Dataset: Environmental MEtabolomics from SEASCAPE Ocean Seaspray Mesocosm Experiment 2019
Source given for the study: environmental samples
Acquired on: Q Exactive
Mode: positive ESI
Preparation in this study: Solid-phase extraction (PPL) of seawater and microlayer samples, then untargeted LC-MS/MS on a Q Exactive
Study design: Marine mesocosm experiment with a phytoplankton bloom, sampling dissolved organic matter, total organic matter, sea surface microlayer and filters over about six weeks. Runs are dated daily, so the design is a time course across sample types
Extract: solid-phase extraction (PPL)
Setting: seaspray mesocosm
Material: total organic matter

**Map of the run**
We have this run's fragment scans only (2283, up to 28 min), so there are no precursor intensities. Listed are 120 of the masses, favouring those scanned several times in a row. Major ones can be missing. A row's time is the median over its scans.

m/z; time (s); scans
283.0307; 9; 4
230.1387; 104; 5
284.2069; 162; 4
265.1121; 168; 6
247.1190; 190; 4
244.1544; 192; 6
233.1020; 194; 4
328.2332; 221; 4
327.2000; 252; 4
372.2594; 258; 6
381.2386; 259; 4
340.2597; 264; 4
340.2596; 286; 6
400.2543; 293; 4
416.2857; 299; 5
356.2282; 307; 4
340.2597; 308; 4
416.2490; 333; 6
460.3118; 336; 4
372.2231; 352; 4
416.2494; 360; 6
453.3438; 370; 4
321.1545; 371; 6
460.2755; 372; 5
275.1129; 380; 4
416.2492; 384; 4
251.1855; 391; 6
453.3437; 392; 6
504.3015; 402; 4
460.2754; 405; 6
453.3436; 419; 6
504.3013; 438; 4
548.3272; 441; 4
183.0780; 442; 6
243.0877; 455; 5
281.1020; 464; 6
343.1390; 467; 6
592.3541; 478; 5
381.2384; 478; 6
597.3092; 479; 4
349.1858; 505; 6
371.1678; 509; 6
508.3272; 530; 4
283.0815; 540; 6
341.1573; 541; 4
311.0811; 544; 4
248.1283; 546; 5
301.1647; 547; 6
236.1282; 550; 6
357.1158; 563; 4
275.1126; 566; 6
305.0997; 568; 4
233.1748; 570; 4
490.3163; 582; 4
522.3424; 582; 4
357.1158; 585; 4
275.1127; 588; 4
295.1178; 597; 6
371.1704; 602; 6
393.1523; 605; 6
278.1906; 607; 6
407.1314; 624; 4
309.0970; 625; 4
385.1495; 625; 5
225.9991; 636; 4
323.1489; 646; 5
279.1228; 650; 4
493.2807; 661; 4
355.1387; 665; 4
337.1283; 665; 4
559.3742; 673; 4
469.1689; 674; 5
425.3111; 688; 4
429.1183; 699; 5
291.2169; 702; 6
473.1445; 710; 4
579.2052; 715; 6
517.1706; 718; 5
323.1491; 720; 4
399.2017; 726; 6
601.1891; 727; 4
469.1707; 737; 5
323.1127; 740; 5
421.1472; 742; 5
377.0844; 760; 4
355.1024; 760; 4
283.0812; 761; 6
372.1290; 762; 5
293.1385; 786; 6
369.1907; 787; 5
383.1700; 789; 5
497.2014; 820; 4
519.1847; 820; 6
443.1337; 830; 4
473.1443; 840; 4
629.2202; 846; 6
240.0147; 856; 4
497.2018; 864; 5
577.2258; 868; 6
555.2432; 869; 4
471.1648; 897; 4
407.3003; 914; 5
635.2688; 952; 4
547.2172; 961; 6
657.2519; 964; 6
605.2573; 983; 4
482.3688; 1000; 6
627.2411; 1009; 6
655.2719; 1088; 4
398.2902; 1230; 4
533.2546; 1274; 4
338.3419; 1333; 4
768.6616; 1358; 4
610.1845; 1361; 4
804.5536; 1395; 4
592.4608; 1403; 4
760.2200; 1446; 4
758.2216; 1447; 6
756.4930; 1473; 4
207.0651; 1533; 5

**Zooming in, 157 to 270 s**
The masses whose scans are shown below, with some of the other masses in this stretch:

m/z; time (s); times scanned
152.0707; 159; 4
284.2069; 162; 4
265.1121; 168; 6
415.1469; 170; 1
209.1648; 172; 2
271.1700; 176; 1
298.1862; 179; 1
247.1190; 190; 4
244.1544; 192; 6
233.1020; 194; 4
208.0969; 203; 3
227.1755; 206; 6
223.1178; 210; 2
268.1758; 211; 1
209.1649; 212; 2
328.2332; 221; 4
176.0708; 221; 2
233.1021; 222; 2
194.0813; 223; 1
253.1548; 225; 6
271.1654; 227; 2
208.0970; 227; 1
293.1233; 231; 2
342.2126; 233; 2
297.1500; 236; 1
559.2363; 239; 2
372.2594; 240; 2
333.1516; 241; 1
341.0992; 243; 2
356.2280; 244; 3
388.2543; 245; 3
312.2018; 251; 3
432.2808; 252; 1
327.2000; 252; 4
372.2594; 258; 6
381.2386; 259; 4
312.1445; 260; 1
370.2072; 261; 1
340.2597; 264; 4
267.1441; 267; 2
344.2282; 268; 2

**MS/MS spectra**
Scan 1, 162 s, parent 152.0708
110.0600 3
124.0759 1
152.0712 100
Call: Composition C8H10NO2+; not identified further.
Peak assignments: 152.0712 = C8H10NO2+ precursor | 124.0759 = C7H10NO+ | 110.0600 = C6H8NO+
Chance of each structure for C8H9NO2 [M+H]+: Acetaminophen, CC(=O)Nc1ccc(O)cc1: 14% | not listed: 86%

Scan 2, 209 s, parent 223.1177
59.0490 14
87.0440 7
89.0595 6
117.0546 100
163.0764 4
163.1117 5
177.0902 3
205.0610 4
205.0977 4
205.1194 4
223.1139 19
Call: Likely formula C9H18O6 ([M+H]+, ion C9H19O6+). Class: Carboxylic acids and derivatives.
Peak assignments: 117.0546 = C5H9O3+ | 89.0595 = C4H9O2+ | 87.0440 = C4H7O2+ | 59.0490 = C3H7O+
Chance of each structure for C9H18O6 [M+H]+: 2-[2-(2-hydroxyethoxy)ethoxy]ethyl 2-methoxyacetate, COCC(=O)OCCOCCOCCO: 18% | methyl 2-[2-[2-(2-hydroxyethoxy)ethoxy]ethoxy]acetate, COC(=O)COCCOCCOCCO: 11% | not listed: 71%

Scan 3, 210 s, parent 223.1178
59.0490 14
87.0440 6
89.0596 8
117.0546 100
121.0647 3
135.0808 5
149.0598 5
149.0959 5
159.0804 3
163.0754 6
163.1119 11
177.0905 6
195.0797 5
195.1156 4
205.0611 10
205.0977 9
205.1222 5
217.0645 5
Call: Likely formula C9H18O6 ([M+H]+, ion C9H19O6+).
Peak assignments: 117.0546 = C5H9O3+ | 89.0596 = C4H9O2+ | 87.0440 = C4H7O2+ | 59.0490 = C3H7O+
Chance of each structure for C9H18O6 [M+H]+: 2-[2-(2-hydroxyethoxy)ethoxy]ethyl 2-methoxyacetate, COCC(=O)OCCOCCOCCO: 18% | methyl 2-[2-[2-(2-hydroxyethoxy)ethoxy]ethoxy]acetate, COC(=O)COCCOCCOCCO: 11% | not listed: 71%

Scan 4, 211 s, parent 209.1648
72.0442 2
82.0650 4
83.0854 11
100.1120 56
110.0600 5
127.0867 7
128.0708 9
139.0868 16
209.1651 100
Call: Composition C12H21N2O+; not identified further.
Peak assignments: 209.1651 = C12H21N2O+ precursor | 139.0868 = C7H11N2O+ | 127.0867 = C6H11N2O+ | 110.0600 = C6H8NO+ | 100.1120 = C6H14N+ | 83.0854 = C6H11+ | 82.0650 = C5H8N+

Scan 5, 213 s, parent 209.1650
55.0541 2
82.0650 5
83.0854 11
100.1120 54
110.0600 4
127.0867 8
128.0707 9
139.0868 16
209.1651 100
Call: Composition C12H21N2O+; not identified further.
Peak assignments: 209.1651 = C12H21N2O+ precursor | 139.0868 = C7H11N2O+ | 127.0867 = C6H11N2O+ | 110.0600 = C6H8NO+ | 100.1120 = C6H14N+ | 83.0854 = C6H11+ | 82.0650 = C5H8N+

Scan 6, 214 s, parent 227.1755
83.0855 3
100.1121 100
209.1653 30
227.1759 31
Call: Composition C12H23N2O2+; not identified further.
Peak assignments: 227.1759 = C12H23N2O2+ precursor | 209.1653 = C12H21N2O+ | 100.1121 = C6H14N+

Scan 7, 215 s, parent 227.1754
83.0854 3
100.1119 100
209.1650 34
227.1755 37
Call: Composition C12H23N2O2+; not identified further.
Peak assignments: 227.1755 = C12H23N2O2+ precursor | 209.1650 = C12H21N2O+ | 100.1119 = C6H14N+

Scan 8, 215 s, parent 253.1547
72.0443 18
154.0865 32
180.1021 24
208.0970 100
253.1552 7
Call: Likely formula C13H20N2O3 ([M+H]+, ion C13H21N2O3+).
Peak assignments: 253.1552 = C13H21N2O3+ precursor | 208.0970 = C11H14NO3+ | 180.1021 = C10H14NO2+ | 154.0865 = C8H12NO2+ | 72.0443 = C3H6NO+
Chance of each structure for C13H20N2O3 [M+H]+: COc1ccc(OC(=O)N(C)C)c(CN(C)C)c1: 6% | COc1ccc(CN(C)C)c(OC(=O)N(C)C)c1: 4% | not listed: 90%

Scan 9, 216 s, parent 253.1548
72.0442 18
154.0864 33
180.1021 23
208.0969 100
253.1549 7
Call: Likely formula C13H20N2O3 ([M+H]+, ion C13H21N2O3+).
Peak assignments: 253.1549 = C13H21N2O3+ precursor | 208.0969 = C11H14NO3+ | 180.1021 = C10H14NO2+ | 154.0864 = C8H12NO2+ | 72.0442 = C3H6NO+
Chance of each structure for C13H20N2O3 [M+H]+: COc1ccc(OC(=O)N(C)C)c(CN(C)C)c1: 6% | COc1ccc(CN(C)C)c(OC(=O)N(C)C)c1: 4% | not listed: 90%

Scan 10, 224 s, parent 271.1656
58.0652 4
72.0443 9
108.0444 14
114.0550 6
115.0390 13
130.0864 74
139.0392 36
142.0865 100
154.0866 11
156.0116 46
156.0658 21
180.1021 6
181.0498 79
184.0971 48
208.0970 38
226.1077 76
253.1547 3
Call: Composition C13H23N2O4+; not identified further.
Peak assignments: 226.1077 = C11H16NO4+ | 208.0970 = C11H14NO3+ | 184.0971 = C9H14NO3+ | 180.1021 = C10H14NO2+ | 156.0658 = C7H10NO3+ | 154.0866 = C8H12NO2+ | 142.0865 = C7H12NO2+ | 139.0392 = C7H7O3+ | 130.0864 = C6H12NO2+ | 115.0390 = C5H7O3+ | 114.0550 = C5H8NO2+ | 108.0444 = C6H6NO+ | 72.0443 = C3H6NO+
Chance of each structure for C13H22N2O4 [M+H]+: 2,4-diacetyl-N,N'-diethylpentanediamide, CCNC(=O)C(CC(C(C)=O)C(=O)NCC)C(C)=O: 6% | CN(C)C(=O)CC(=O)CCCC(=O)CC(=O)N(C)C (in silico): 6% | not listed: 88%

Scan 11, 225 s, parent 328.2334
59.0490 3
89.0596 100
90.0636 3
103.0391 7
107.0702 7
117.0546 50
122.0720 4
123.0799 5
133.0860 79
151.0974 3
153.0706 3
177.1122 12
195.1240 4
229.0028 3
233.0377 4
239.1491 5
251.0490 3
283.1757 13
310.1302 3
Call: Likely formula C14H30O7 ([M+NH4]+, ion C14H34NO7+).
Peak assignments: 283.1757 = C12H27O7+ | 239.1491 = C10H23O6+ | 177.1122 = C8H17O4+ | 133.0860 = C6H13O3+ | 123.0799 = C8H11O+ | 117.0546 = C5H9O3+ | 107.0702 = C4H11O3+ | 103.0391 = C4H7O3+ | 89.0596 = C4H9O2+
Chance of each structure for C14H30O7 [M+NH4]+: CCOCCOCCOCCOCCOCCOCCO: 48% | CCC(O)COCCOCCOCCOCCOCCO: 3% | not listed: 49%

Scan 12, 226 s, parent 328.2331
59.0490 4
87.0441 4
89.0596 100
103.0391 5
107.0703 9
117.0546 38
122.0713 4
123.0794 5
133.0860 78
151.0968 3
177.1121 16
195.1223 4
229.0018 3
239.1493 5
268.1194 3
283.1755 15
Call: Likely formula C14H30O7 ([M+NH4]+, ion C14H34NO7+).
Peak assignments: 283.1755 = C12H27O7+ | 239.1493 = C10H23O6+ | 195.1223 = C8H19O5+ | 177.1121 = C8H17O4+ | 133.0860 = C6H13O3+ | 117.0546 = C5H9O3+ | 107.0703 = C4H11O3+ | 103.0391 = C4H7O3+ | 89.0596 = C4H9O2+
Chance of each structure for C14H30O7 [M+NH4]+: CCOCCOCCOCCOCCOCCOCCO: 48% | CCC(O)COCCOCCOCCOCCOCCO: 3% | not listed: 49%

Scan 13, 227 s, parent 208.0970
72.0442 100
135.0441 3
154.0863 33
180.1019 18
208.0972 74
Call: Composition C11H14NO3+; not identified further.
Peak assignments: 208.0972 = C11H14NO3+ precursor | 180.1019 = C10H14NO2+ | 154.0863 = C8H12NO2+ | 72.0442 = C3H6NO+

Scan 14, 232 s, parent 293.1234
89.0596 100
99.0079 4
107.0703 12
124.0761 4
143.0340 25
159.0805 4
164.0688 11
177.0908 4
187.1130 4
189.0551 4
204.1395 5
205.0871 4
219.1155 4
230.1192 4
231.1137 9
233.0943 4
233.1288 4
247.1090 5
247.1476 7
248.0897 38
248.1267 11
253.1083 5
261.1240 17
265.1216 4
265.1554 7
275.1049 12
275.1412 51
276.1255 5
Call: Likely formula C12H20O8 ([M+H]+, ion C12H21O8+).
Peak assignments: 159.0805 = C11H11O+ | 143.0340 = C6H7O4+ | 107.0703 = C4H11O3+ | 89.0596 = C4H9O2+
Chance of each structure for C12H20O8 [M+H]+: bis[2-(2-hydroxyethoxy)ethyl] (Z)-but-2-enedioate, O=C(C=CC(=O)OCCOCCO)OCCOCCO: 49% | bis(4,4-dihydroxybutyl) (Z)-but-2-enedioate, O=C(C=CC(=O)OCCCC(O)O)OCCCC(O)O: 4% | not listed: 47%

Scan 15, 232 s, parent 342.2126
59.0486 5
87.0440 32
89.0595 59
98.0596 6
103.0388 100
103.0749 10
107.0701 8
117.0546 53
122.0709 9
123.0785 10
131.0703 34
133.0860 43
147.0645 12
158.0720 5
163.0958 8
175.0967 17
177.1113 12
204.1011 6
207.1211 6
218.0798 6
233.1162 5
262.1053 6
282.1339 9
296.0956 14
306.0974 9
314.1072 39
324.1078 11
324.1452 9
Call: Likely formula C14H28O8 ([M+NH4]+, ion C14H32NO8+).
Peak assignments: 177.1113 = C8H17O4+ | 175.0967 = C8H15O4+ | 163.0958 = C7H15O4+ | 147.0645 = C6H11O4+ | 133.0860 = C6H13O3+ | 131.0703 = C6H11O3+ | 117.0546 = C5H9O3+ | 107.0701 = C4H11O3+ | 103.0749 = C5H11O2+ | 103.0388 = C4H7O3+ | 89.0595 = C4H9O2+ | 87.0440 = C4H7O2+ | 59.0486 = C3H7O+

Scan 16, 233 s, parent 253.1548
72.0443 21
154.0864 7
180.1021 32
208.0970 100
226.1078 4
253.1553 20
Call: Likely formula C13H20N2O3 ([M+H]+, ion C13H21N2O3+).
Peak assignments: 253.1553 = C13H21N2O3+ precursor | 208.0970 = C11H14NO3+ | 180.1021 = C10H14NO2+ | 154.0864 = C8H12NO2+ | 72.0443 = C3H6NO+
Chance of each structure for C13H20N2O3 [M+H]+: COc1ccc(OC(=O)N(C)C)c(CN(C)C)c1: 6% | COc1ccc(CN(C)C)c(OC(=O)N(C)C)c1: 4% | not listed: 90%

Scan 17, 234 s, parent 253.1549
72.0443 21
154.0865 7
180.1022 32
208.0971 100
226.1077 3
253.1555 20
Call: Likely formula C13H20N2O3 ([M+H]+, ion C13H21N2O3+).
Peak assignments: 253.1555 = C13H21N2O3+ precursor | 208.0971 = C11H14NO3+ | 180.1022 = C10H14NO2+ | 154.0865 = C8H12NO2+ | 72.0443 = C3H6NO+
Chance of each structure for C13H20N2O3 [M+H]+: COc1ccc(OC(=O)N(C)C)c(CN(C)C)c1: 6% | COc1ccc(CN(C)C)c(OC(=O)N(C)C)c1: 4% | not listed: 90%

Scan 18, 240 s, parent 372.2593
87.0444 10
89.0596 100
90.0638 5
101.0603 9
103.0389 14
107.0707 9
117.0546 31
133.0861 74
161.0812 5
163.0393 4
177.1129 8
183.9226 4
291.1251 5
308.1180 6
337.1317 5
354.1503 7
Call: Likely formula C16H34O8 ([M+NH4]+, ion C16H38NO8+).
Peak assignments: 177.1129 = C8H17O4+ | 161.0812 = C7H13O4+ | 133.0861 = C6H13O3+ | 117.0546 = C5H9O3+ | 107.0707 = C4H11O3+ | 103.0389 = C4H7O3+ | 101.0603 = C5H9O2+ | 89.0596 = C4H9O2+ | 87.0444 = C4H7O2+

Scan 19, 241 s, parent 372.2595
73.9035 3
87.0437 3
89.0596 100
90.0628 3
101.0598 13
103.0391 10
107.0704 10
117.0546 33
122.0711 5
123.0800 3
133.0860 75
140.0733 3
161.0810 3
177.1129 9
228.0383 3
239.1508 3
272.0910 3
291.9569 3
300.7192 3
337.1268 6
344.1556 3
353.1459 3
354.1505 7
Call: Likely formula C16H34O8 ([M+NH4]+, ion C16H38NO8+).
Peak assignments: 177.1129 = C8H17O4+ | 133.0860 = C6H13O3+ | 117.0546 = C5H9O3+ | 107.0704 = C4H11O3+ | 103.0391 = C4H7O3+ | 101.0598 = C5H9O2+ | 89.0596 = C4H9O2+

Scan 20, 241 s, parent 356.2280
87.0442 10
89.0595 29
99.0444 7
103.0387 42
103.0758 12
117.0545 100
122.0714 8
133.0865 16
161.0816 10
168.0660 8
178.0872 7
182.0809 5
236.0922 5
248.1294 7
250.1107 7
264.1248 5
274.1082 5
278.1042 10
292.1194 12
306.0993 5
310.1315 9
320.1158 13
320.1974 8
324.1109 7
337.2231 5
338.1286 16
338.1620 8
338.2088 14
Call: Likely formula C15H30O8 ([M+NH4]+, ion C15H34NO8+).
Peak assignments: 182.0809 = C9H12NO3+ | 178.0872 = C10H12NO2+ | 168.0660 = C8H10NO3+ | 161.0816 = C7H13O4+ | 133.0865 = C6H13O3+ | 117.0545 = C5H9O3+ | 103.0758 = C5H11O2+ | 103.0387 = C4H7O3+ | 99.0444 = C5H7O2+ | 89.0595 = C4H9O2+ | 87.0442 = C4H7O2+

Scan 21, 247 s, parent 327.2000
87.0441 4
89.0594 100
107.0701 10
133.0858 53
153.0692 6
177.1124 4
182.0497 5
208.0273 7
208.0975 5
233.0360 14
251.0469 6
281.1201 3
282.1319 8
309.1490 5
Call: C14H30O8, seen as [M+H]+; assigned to heptaethylene glycol, OCCOCCOCCOCCOCCOCCOCCO. Class: Organooxygen compounds.
Peak assignments: 153.0692 = C12H9+ | 133.0858 = C6H13O3+ (piece *CCOCCOCCO) | 107.0701 = C4H11O3+ (piece *OCCOCCO) | 89.0594 = C4H9O2+ (piece *CCOCCO)
Chance of each structure for C14H30O8 [M+H]+: heptaethylene glycol, OCCOCCOCCOCCOCCOCCOCCO: 91% | not listed: 9%

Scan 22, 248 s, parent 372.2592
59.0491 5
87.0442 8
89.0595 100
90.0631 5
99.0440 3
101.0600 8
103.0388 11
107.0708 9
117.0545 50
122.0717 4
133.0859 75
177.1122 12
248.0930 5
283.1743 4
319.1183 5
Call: Likely formula C16H34O8 ([M+NH4]+, ion C16H38NO8+).
Peak assignments: 283.1743 = C12H27O7+ | 177.1122 = C8H17O4+ | 133.0859 = C6H13O3+ | 117.0545 = C5H9O3+ | 107.0708 = C4H11O3+ | 103.0388 = C4H7O3+ | 101.0600 = C5H9O2+ | 89.0595 = C4H9O2+ | 87.0442 = C4H7O2+ | 59.0491 = C3H7O+

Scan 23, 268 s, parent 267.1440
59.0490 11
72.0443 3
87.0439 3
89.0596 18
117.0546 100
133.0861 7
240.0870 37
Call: Likely formula C11H22O7 ([M+H]+, ion C11H23O7+).
Peak assignments: 133.0861 = C6H13O3+ | 117.0546 = C5H9O3+ | 89.0596 = C4H9O2+ | 59.0490 = C3H7O+
Chance of each structure for C11H22O7 [M+H]+: COC(=O)COCCOCCOCCOCCO: 26% | not listed: 74%

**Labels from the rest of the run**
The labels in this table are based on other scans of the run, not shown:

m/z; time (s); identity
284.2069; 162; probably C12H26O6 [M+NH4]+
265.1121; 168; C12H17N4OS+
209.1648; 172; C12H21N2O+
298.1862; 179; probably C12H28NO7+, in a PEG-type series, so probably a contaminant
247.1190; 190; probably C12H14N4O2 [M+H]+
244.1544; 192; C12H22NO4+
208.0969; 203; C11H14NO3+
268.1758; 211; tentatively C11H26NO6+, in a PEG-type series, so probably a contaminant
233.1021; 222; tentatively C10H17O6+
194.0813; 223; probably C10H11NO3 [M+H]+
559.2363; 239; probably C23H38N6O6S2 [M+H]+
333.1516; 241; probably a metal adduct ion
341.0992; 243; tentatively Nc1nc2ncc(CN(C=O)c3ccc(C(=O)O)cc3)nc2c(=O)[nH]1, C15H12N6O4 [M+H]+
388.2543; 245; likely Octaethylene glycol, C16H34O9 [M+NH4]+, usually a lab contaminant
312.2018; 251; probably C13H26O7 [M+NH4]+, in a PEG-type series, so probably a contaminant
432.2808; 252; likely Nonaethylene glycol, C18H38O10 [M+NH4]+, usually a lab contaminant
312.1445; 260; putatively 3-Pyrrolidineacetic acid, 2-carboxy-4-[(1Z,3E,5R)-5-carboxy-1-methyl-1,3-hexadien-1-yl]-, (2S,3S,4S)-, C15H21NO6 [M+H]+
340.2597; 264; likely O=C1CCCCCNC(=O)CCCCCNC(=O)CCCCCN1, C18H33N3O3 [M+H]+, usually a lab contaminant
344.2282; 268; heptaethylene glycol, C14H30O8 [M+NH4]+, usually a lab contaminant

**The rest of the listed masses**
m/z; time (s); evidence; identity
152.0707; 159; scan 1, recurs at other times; C8H10NO2+ (perhaps background, or a peak's tail)
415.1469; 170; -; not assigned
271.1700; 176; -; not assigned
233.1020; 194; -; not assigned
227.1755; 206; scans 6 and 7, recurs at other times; C12H23N2O2+ (perhaps background, or a peak's tail)
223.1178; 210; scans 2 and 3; probably C9H18O6 [M+H]+
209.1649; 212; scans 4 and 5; C12H21N2O+
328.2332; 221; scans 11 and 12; probably C14H30O7 [M+NH4]+, in a PEG-type series, so probably a contaminant
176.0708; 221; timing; probably [M+H-H2O]+ of the molecule that gives 194.0813 (C10H11NO3)
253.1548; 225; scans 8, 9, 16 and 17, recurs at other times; probably C13H20N2O3 [M+H]+ (perhaps background, or a peak's tail)
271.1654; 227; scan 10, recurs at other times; C13H23N2O4+ (perhaps background, or a peak's tail)
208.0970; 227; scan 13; C11H14NO3+
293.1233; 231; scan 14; probably C12H20O8 [M+H]+
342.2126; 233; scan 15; probably C14H28O8 [M+NH4]+, in a PEG-type series, so probably a contaminant
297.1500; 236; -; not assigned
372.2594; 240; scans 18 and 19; probably C16H34O8 [M+NH4]+, in a PEG-type series, so probably a contaminant
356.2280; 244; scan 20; probably C15H30O8 [M+NH4]+, in a PEG-type series, so probably a contaminant
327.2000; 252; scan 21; heptaethylene glycol, C14H30O8 [M+H]+, usually a lab contaminant
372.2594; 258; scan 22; probably C16H34O8 [M+NH4]+, in a PEG-type series, so probably a contaminant
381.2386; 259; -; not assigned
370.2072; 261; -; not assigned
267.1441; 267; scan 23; probably C11H22O7 [M+H]+

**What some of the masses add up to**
- At 223 s, 2 masses probably come from one molecule, C10H11NO3: 194.0813 [M+H]+ and 176.0708 [M+H-H2O]+.